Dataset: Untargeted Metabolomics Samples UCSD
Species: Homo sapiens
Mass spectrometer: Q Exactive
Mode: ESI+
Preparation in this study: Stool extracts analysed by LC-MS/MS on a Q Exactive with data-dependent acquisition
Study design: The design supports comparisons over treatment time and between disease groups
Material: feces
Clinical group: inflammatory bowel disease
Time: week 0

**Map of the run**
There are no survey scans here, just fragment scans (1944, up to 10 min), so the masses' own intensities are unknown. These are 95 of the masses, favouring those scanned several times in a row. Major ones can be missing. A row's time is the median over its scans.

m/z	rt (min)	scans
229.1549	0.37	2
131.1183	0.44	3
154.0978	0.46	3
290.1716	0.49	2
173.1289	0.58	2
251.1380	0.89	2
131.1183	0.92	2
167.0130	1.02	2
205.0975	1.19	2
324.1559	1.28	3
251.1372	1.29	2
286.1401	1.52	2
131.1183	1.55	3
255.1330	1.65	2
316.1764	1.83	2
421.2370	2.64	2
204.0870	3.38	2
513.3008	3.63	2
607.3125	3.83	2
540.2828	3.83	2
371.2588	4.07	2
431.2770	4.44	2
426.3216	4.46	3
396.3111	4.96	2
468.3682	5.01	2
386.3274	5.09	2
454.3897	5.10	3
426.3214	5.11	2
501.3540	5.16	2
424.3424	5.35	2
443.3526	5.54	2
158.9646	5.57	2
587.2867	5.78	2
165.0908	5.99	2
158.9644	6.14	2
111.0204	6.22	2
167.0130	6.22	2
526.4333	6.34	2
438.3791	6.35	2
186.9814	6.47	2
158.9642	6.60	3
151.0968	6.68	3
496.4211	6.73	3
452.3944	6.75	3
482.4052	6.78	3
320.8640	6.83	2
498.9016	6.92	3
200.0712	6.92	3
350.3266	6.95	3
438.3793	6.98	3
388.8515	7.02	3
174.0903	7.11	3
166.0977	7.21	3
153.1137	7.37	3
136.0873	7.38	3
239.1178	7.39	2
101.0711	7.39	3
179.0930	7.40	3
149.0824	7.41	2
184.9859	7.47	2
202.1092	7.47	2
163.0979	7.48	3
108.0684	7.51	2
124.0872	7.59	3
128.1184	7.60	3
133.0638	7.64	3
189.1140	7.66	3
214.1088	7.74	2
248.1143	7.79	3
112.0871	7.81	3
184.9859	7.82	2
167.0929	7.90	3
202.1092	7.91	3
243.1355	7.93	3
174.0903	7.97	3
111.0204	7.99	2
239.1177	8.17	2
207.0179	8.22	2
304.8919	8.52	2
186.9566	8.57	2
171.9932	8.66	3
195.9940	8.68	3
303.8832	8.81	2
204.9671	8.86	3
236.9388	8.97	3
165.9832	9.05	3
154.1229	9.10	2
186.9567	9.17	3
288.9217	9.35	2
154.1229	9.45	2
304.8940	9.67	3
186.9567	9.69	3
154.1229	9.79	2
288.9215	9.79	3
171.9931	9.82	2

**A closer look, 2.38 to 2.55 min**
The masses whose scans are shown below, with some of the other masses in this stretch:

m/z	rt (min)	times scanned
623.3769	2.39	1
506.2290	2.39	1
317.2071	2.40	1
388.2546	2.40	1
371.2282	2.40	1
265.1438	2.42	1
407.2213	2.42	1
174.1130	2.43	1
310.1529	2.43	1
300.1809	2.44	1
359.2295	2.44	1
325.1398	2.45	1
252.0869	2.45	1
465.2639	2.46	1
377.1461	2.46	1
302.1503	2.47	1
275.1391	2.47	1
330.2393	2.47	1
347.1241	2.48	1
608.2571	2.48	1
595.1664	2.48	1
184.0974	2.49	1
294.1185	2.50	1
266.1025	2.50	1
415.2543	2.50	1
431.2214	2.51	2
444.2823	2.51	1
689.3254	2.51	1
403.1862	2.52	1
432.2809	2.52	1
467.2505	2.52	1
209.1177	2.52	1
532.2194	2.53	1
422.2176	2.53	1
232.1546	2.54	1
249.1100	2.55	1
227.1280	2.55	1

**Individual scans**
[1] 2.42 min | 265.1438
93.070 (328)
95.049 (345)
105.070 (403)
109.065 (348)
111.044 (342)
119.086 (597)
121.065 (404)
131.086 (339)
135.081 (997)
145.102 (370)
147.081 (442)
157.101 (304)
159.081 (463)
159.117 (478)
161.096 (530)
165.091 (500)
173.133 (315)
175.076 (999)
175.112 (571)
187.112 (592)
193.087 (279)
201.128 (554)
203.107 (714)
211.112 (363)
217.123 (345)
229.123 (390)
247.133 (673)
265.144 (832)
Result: Composition C15H21O4+; not identified further.
Fragment ions:
- m/z 93.070 C7H9+
- m/z 95.049 C6H7O+
- m/z 105.070 C8H9+
- m/z 109.065 C7H9O+
- m/z 111.044 C6H7O2+
- m/z 119.086 C9H11+
- m/z 121.065 C8H9O+
- m/z 131.086 C10H11+
- m/z 135.081 C9H11O+
- m/z 145.102 C11H13+
- m/z 147.081 C10H11O+
- m/z 157.101 C12H13+
- m/z 159.081 C11H11O+
- m/z 159.117 C12H15+
- m/z 161.096 C11H13O+
- m/z 165.091 C10H13O2+
- m/z 173.133 C13H17+ (loss of C2H4O4)
- m/z 175.076 C11H11O2+ (loss of C4H10O2)
- m/z 175.112 C12H15O+ (loss of C3H6O3)
- m/z 187.112 C13H15O+ (loss of C2H6O3)
- m/z 193.087 C11H13O3+ (loss of C4H8O)
- m/z 201.128 C14H17O+ (loss of CH2O2 + H2O)
- m/z 203.107 C13H15O2+ (loss of C2H6O2)
- m/z 211.112 C15H15O+ (loss of 3 H2O)
- m/z 217.123 C14H17O2+ (loss of CH4O2)
- m/z 229.123 C15H17O2+ (loss of 2 H2O)
- m/z 247.133 C15H19O3+ (loss of H2O)
- m/z 265.144 C15H21O4+ (precursor)

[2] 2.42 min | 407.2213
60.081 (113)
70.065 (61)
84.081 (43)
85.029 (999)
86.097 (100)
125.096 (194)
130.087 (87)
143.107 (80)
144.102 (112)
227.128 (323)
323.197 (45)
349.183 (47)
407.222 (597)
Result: C18H35N2O6S+; most likely C18H34N2O6S as [M+H]+. No structure assigned.
Fragment ions:
- m/z 60.081 C3H10N+
- m/z 70.065 C4H8N+
- m/z 84.081 C5H10N+
- m/z 85.029 C4H5O2+
- m/z 86.097 C5H12N+
- m/z 125.096 C8H13O+
- m/z 130.087 C6H12NO2+
- m/z 143.107 C8H15O2+
- m/z 144.102 C7H14NO2+
- m/z 227.128 C12H19O4+
- m/z 323.197 C17H27N2O4+
- m/z 407.222 C18H35N2O6S+ (precursor)
Ranked candidates for C18H34N2O6S [M+H]+:
- CCCCCC(CC(=O)OC(CC(=O)[O-])C[N+](C)(C)C)SCC(N)C(=O)O (in silico): 0.19
- other: 0.81

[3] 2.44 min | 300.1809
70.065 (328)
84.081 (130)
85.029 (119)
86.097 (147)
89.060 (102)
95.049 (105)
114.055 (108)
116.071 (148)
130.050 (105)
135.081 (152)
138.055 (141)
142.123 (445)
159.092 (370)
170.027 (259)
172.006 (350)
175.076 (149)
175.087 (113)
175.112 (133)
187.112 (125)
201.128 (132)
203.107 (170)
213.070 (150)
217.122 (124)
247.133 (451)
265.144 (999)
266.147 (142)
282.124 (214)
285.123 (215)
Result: Composition C15H26NO5+; not identified further.
Fragment ions:
- m/z 85.029 C4H5O2+
- m/z 89.060 C4H9O2+
- m/z 95.049 C6H7O+
- m/z 135.081 C9H11O+
- m/z 175.112 C12H15O+
- m/z 187.112 C13H15O+
- m/z 201.128 C14H17O+
- m/z 203.107 C13H15O2+
- m/z 217.122 C14H17O2+
- m/z 247.133 C15H19O3+ (loss of 2 H2O + NH3)
- m/z 265.144 C15H21O4+ (loss of H2O + NH3)

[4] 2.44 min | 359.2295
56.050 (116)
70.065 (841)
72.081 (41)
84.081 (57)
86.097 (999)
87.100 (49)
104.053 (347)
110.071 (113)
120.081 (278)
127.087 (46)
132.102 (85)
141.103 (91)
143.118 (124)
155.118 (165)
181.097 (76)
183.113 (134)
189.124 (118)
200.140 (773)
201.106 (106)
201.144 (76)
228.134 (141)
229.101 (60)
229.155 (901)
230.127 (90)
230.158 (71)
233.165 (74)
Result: [M+H]+ of C16H30N4O5; a weak lead is Asn-Leu-Ile, CCC(C)C(NC(=O)C(CC(C)C)NC(=O)C(N)CC(N)=O)C(=O)O or something close to it. Class: Polypeptides.
Fragment ions:
- m/z 56.050 C3H6N+
- m/z 70.065 C4H8N+
- m/z 72.081 C4H10N+
- m/z 84.081 C5H10N+
- m/z 86.097 C5H12N+
- m/z 110.071 C5H8N3+
- m/z 120.081 C8H10N+
- m/z 127.087 C6H11N2O+
- m/z 132.102 C6H14NO2+
- m/z 141.103 C7H13N2O+
- m/z 143.118 C7H15N2O+
- m/z 155.118 C8H15N2O+
- m/z 181.097 C9H13N2O2+
- m/z 183.113 C9H15N2O2+
- m/z 189.124 C8H17N2O3+
- m/z 200.140 C9H18N3O2+
- m/z 228.134 C10H18N3O3+
- m/z 229.155 C11H21N2O3+
- m/z 233.165 C14H21N2O+

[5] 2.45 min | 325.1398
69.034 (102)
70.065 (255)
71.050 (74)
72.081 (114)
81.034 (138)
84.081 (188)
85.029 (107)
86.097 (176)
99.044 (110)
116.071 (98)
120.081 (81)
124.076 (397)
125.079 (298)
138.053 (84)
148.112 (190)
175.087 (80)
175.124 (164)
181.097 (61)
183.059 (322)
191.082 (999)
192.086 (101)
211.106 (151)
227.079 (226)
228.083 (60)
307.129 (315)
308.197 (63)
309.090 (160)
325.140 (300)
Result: C15H21N2O6+; most likely C15H20N2O6 as [M+H]+. No structure assigned.
Fragment ions:
- m/z 69.034 C4H5O+
- m/z 70.065 C4H8N+
- m/z 71.050 C4H7O+
- m/z 72.081 C4H10N+
- m/z 81.034 C5H5O+
- m/z 84.081 C5H10N+
- m/z 85.029 C4H5O2+
- m/z 86.097 C5H12N+
- m/z 99.044 C5H7O2+
- m/z 116.071 C5H10NO2+
- m/z 120.081 C8H10N+
- m/z 124.076 C7H10NO+
- m/z 148.112 C10H14N+
- m/z 175.087 C10H11N2O+
- m/z 175.124 C11H15N2+
- m/z 181.097 C9H13N2O2+
- m/z 191.082 C10H11N2O2+
- m/z 227.079 C10H13NO5+•
- m/z 307.129 C15H19N2O5+ (loss of H2O)
- m/z 325.140 C15H21N2O6+ (precursor)
Ranked candidates for C15H20N2O6 [M+H]+:
- Quinoxalinedione + 2Methyl +, Cc1cc2[nH]c(=O)c(=O)n(CC(O)C(O)C(O)CO)c2cc1C: 0.20
- Cc1cc2[nH]c(=O)c(=O)n(C(O)C(O)C(O)CCO)c2cc1C (in silico): 0.09
- other: 0.71

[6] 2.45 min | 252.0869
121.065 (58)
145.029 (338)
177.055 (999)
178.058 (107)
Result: Composition C12H14NO5+; not identified further.
Fragment ions:
- m/z 121.065 C8H9O+
- m/z 145.029 C9H5O2+
- m/z 177.055 C10H9O3+ (loss of C2H5NO2)

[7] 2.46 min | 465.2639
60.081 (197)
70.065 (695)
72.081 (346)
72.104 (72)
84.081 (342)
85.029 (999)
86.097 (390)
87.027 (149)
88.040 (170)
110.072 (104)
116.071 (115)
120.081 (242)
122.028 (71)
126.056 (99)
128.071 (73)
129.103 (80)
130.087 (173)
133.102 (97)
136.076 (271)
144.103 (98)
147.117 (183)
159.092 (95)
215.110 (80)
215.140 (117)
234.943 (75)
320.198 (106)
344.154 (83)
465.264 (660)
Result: Low-mass fragments fit 159.092 C10H11N2+, 147.117 C11H15+, 144.103 C7H14NO2+, 136.076 C8H10NO+, 133.102 C10H13+, 130.087 C6H12NO2+, 129.103 C6H13N2O+, 128.071 C6H10NO2+, 126.056 C6H8NO2+, 120.081 C8H10N+, 116.071 C5H10NO2+, 88.040 C3H6NO2+, 86.097 C5H12N+, 85.029 C4H5O2+, 84.081 C5H10N+, 72.081 C4H10N+, 70.065 C4H8N+, 60.081 C3H10N+.

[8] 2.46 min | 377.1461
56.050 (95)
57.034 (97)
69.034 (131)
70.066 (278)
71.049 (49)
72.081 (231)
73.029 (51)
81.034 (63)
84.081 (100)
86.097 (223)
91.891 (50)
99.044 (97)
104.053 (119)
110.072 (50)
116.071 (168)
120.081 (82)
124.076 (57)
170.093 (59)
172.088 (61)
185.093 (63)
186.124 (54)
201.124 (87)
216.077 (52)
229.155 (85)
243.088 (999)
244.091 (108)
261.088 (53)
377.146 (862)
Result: Tentatively Riboflavin, Cc1cc2nc3c(=O)[nH]c(=O)nc-3n(CC(O)C(O)C(O)CO)c2cc1C (C17H20N4O6, [M+H]+). Class: Pteridines and derivatives.
Fragment ions:
- m/z 56.050 C3H6N+
- m/z 57.034 C3H5O+
- m/z 69.034 C4H5O+
- m/z 70.066 C4H8N+
- m/z 71.049 C4H7O+
- m/z 72.081 C4H10N+
- m/z 73.029 C3H5O2+
- m/z 81.034 C5H5O+
- m/z 84.081 C5H10N+
- m/z 86.097 C5H12N+
- m/z 99.044 C5H7O2+
- m/z 110.072 C5H8N3+
- m/z 116.071 C5H10NO2+
- m/z 120.081 C8H10N+
- m/z 124.076 C7H10NO+
- m/z 170.093 C7H12N3O2+
- m/z 172.088 C10H10N3+
- m/z 185.093 C8H13N2O3+
- m/z 186.124 C8H16N3O2+
- m/z 201.124 C9H17N2O3+
- m/z 216.077 C11H10N3O2+
- m/z 261.088 C13H13N2O4+
- m/z 377.146 C17H21N4O6+ (precursor)
Ranked candidates for C17H20N4O6 [M+H]+:
- Riboflavin, Cc1cc2nc3c(=O)[nH]c(=O)nc-3n(CC(O)C(O)C(O)CO)c2cc1C: 0.68
- Cc1cccc2c1nc1c(=O)n(C)c(=O)nc-1n2CC(O)C(O)C(O)CO: 0.06
- Cc1cc2nc3[nH]c(=O)n(CC(O)C(O)C(O)CO)c(=O)c3nc2cc1C: 0.06
- Cc1cc2nc(-c3nnco3)c(=O)n(CC(O)C(O)C(O)CO)c2cc1C: 0.06
- other: 0.14

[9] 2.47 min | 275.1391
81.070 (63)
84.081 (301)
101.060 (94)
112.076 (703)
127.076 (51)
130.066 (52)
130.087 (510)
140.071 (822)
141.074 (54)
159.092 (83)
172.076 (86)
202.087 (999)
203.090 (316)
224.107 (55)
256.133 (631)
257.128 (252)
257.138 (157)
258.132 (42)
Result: C15H19N2O3+; most likely C15H18N2O3 as [M+H]+. No structure assigned.
Fragment ions:
- m/z 81.070 C6H9+
- m/z 84.081 C5H10N+
- m/z 101.060 C5H9O2+
- m/z 112.076 C6H10NO+
- m/z 127.076 C7H11O2+
- m/z 130.066 C9H8N+
- m/z 130.087 C6H12NO2+
- m/z 140.071 C7H10NO2+
- m/z 159.092 C10H11N2+
- m/z 172.076 C11H10NO+
- m/z 202.087 C12H12NO2+ (loss of C3H7NO)
- m/z 257.128 C15H17N2O2+ (loss of H2O)

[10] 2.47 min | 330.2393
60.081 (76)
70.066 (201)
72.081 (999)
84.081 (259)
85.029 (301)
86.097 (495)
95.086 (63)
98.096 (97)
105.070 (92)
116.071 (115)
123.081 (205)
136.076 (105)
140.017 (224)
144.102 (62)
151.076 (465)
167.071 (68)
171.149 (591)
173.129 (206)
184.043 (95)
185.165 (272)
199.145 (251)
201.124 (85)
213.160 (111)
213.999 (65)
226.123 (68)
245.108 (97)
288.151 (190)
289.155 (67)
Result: C16H32N3O4+; most likely C16H31N3O4 as [M+H]+. No structure assigned. This scan alone may not settle the call.
Fragment ions:
- m/z 60.081 C3H10N+
- m/z 70.066 C4H8N+
- m/z 72.081 C4H10N+
- m/z 84.081 C5H10N+
- m/z 85.029 C4H5O2+
- m/z 86.097 C5H12N+
- m/z 95.086 C7H11+
- m/z 98.096 C6H12N+
- m/z 105.070 C8H9+
- m/z 116.071 C5H10NO2+
- m/z 123.081 C8H11O+
- m/z 136.076 C8H10NO+
- m/z 144.102 C7H14NO2+
- m/z 151.076 C9H11O2+
- m/z 167.071 C9H11O3+
- m/z 171.149 C9H19N2O+
- m/z 173.129 C8H17N2O2+
- m/z 185.165 C10H21N2O+
- m/z 199.145 C10H19N2O2+
- m/z 201.124 C9H17N2O3+
- m/z 213.160 C11H21N2O2+

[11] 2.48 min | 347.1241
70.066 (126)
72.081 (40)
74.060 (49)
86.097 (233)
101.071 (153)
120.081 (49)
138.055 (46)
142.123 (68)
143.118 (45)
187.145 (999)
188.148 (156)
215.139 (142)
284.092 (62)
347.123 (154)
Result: Composition C17H19N2O6+; not identified further. This scan alone may not settle the call.

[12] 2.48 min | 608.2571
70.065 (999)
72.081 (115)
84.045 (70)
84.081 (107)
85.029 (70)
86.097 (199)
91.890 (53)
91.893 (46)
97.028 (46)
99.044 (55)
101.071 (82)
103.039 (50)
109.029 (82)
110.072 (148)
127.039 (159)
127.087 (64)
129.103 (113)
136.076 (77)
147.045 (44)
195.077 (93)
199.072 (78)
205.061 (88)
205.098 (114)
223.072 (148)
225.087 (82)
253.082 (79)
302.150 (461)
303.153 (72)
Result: Low-mass fragments fit 136.076 C8H10NO+, 129.103 C6H13N2O+, 127.087 C6H11N2O+, 127.039 C6H7O3+, 110.072 C5H8N3+, 109.029 C6H5O2+, 103.039 C4H7O3+, 101.071 C4H9N2O+, 86.097 C5H12N+, 85.029 C4H5O2+, 84.081 C5H10N+, 84.045 C4H6NO+, 72.081 C4H10N+, 70.065 C4H8N+.

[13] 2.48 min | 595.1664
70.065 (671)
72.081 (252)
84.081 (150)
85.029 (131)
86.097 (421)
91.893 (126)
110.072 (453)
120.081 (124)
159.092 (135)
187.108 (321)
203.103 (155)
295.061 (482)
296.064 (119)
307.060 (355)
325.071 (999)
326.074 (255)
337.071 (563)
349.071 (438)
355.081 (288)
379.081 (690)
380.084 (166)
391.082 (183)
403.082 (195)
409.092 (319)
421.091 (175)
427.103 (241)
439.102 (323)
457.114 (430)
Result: Low-mass fragments fit 159.092 C10H11N2+, 120.081 C8H10N+, 110.072 C5H8N3+, 86.097 C5H12N+, 85.029 C4H5O2+, 84.081 C5H10N+, 72.081 C4H10N+, 70.065 C4H8N+.

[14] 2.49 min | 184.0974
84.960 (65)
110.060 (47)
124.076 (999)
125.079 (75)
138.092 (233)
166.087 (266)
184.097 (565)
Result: C9H14NO3+; most likely C9H13NO3 as [M+H]+. No structure assigned.
Fragment ions:
- m/z 110.060 C6H8NO+ (loss of C3H6O2)
- m/z 124.076 C7H10NO+ (loss of C2H4O2)
- m/z 138.092 C8H12NO+ (loss of CH2O2)
- m/z 166.087 C9H12NO2+ (loss of H2O)
- m/z 184.097 C9H14NO3+ (precursor)
Ranked candidates for C9H13NO3 [M+H]+:
- CC1(C)OC(=O)C2C(=O)NCCC21: 0.07
- O=C(O)CC12CCCN1C(=O)CC2 (in silico): 0.04
- other: 0.89

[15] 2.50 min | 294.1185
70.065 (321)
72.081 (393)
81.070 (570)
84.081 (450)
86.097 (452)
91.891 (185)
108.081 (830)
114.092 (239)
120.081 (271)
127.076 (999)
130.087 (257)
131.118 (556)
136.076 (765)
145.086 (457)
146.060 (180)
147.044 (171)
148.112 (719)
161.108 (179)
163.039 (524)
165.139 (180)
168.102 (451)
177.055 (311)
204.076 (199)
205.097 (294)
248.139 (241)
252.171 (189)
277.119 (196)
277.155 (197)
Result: Candidate ion formulas, none certain: C11H20NO8+, score 0.82. Top candidate: [M+H]+ of C11H19NO8. If C11H20NO8+: assigned product ions: 177.055 C10H9O3+, 168.102 C9H14NO2+, 163.039 C9H7O3+, 148.112 C10H14N+, 147.044 C9H7O2+, 146.060 C9H8NO+, 145.086 C7H13O3+, 136.076 C8H10NO+, 130.087 C6H12NO2+, 127.076 C7H11O2+, 120.081 C8H10N+, 114.092 C6H12NO+, 108.081 C7H10N+, 86.097 C5H12N+, 84.081 C5H10N+, 81.070 C6H9+, 72.081 C4H10N+, 70.065 C4H8N+.

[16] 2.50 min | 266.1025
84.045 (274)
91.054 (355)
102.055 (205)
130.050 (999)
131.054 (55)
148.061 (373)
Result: [M+H]+, C13H15NO5, O=C(O)CCC(NC(=O)Cc1ccccc1)C(=O)O, N-Phenylacetylglutamic acid [level 2] No standard was run, so an isomer is possible. Belongs to Organic acids and derivatives > Carboxylic acids and derivatives.
Fragment ions:
- m/z 84.045 C4H6NO+
- m/z 91.054 C7H7+ benzyl/tropylium
- m/z 102.055 C4H8NO2+
- m/z 130.050 C5H8NO3+
- m/z 148.061 C5H10NO4+

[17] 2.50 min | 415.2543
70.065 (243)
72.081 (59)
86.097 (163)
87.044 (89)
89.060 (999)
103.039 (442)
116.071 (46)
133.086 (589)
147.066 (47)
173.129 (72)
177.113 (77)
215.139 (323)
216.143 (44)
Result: Low-mass fragments fit 173.129 C8H17N2O2+, 133.086 C6H13O3+, 103.039 C4H7O3+, 89.060 C4H9O2+, 87.044 C4H7O2+, 86.097 C5H12N+, 72.081 C4H10N+, 70.065 C4H8N+.

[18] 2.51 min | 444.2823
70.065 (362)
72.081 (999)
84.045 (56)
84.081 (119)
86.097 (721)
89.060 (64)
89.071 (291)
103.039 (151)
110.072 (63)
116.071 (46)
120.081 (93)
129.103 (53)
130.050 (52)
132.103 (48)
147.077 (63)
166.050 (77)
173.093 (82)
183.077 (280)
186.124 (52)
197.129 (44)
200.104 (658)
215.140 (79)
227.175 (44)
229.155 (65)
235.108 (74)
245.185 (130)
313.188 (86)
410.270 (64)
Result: Candidate ion formulas, none certain: C20H38N5O6+, score 0.14. Low-mass fragments fit 173.093 C7H13N2O3+, 147.077 C5H11N2O3+, 130.050 C5H8NO3+, 129.103 C6H13N2O+, 120.081 C8H10N+, 110.072 C5H8N3+, 103.039 C4H7O3+, 89.071 C3H9N2O+, 89.060 C4H9O2+, 86.097 C5H12N+, 84.081 C5H10N+, 84.045 C4H6NO+, 72.081 C4H10N+, 70.065 C4H8N+.

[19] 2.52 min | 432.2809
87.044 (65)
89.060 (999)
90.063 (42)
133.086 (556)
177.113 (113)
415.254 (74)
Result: [M+NH4]+ of C18H38O10, probably Nonaethylene glycol, OCCOCCOCCOCCOCCOCCOCCOCCOCCO. Class: Organooxygen compounds.
Fragment ions:
- m/z 87.044 C4H7O2+
- m/z 89.060 C4H9O2+
- m/z 133.086 C6H13O3+
- m/z 177.113 C8H17O4+
- m/z 415.254 C18H39O10+ (loss of NH3)
Ranked candidates for C18H38O10 [M+NH4]+:
- Nonaethylene glycol, OCCOCCOCCOCCOCCOCCOCCOCCOCCO: 0.87
- other: 0.13

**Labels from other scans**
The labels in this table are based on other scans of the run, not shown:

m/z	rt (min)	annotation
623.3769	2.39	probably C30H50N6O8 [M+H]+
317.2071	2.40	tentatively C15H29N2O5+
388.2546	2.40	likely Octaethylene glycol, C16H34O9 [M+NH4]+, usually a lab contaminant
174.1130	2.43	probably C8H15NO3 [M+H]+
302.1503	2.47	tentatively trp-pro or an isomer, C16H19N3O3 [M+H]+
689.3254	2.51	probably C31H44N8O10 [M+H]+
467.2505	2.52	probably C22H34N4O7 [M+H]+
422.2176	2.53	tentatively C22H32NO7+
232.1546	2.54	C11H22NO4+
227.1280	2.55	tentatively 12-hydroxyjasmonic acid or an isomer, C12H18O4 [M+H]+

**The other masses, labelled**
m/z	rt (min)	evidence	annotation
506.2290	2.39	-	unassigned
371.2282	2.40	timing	probably [M+H]+ of the molecule that gives 388.2546 (likely Octaethylene glycol), usually a lab contaminant
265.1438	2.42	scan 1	C15H21O4+
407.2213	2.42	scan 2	probably C18H34N2O6S [M+H]+
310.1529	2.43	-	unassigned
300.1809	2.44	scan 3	C15H26NO5+
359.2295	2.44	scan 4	tentatively Asn-Leu-Ile or an isomer, C16H30N4O5 [M+H]+
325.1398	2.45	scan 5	probably C15H20N2O6 [M+H]+
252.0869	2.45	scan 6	C12H14NO5+
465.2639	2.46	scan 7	unassigned
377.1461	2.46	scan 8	tentatively Riboflavin, C17H20N4O6 [M+H]+
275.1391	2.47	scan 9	probably C15H18N2O3 [M+H]+
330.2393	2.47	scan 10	probably C16H31N3O4 [M+H]+
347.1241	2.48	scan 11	probably C17H19N2O6+
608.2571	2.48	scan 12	unassigned
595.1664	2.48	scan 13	unassigned
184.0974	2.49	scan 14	probably C9H13NO3 [M+H]+
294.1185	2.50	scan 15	unassigned
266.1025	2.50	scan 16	putatively N-Phenylacetylglutamic acid, C13H15NO5 [M+H]+
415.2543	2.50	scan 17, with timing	probably [M+H]+ of the molecule that gives 432.2809 (likely Nonaethylene glycol), usually a lab contaminant
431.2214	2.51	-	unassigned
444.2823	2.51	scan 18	unassigned
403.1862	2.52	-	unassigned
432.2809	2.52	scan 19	likely Nonaethylene glycol, C18H38O10 [M+NH4]+, usually a lab contaminant
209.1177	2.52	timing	probably [M+H-H2O]+ of the molecule that gives 227.1280 (tentatively 12-hydroxyjasmonic acid or an isomer)
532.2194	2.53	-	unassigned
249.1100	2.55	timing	probably [M+Na]+ of the molecule that gives 227.1280 (tentatively 12-hydroxyjasmonic acid or an isomer)

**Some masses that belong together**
- At 2.40 min, 2 masses probably come from one molecule, likely Octaethylene glycol (C16H34O9), usually a lab contaminant: 388.2546 [M+NH4]+ and 371.2282 [M+H]+.
- At 2.52 min, 2 masses probably come from one molecule, likely Nonaethylene glycol (C18H38O10), usually a lab contaminant: 432.2809 [M+NH4]+ and 415.2543 [M+H]+.
- At 2.55 min, 3 masses probably come from one molecule, tentatively 12-hydroxyjasmonic acid or an isomer (C12H18O4): 227.1280 [M+H]+, 249.1100 [M+Na]+ and 209.1177 [M+H-H2O]+.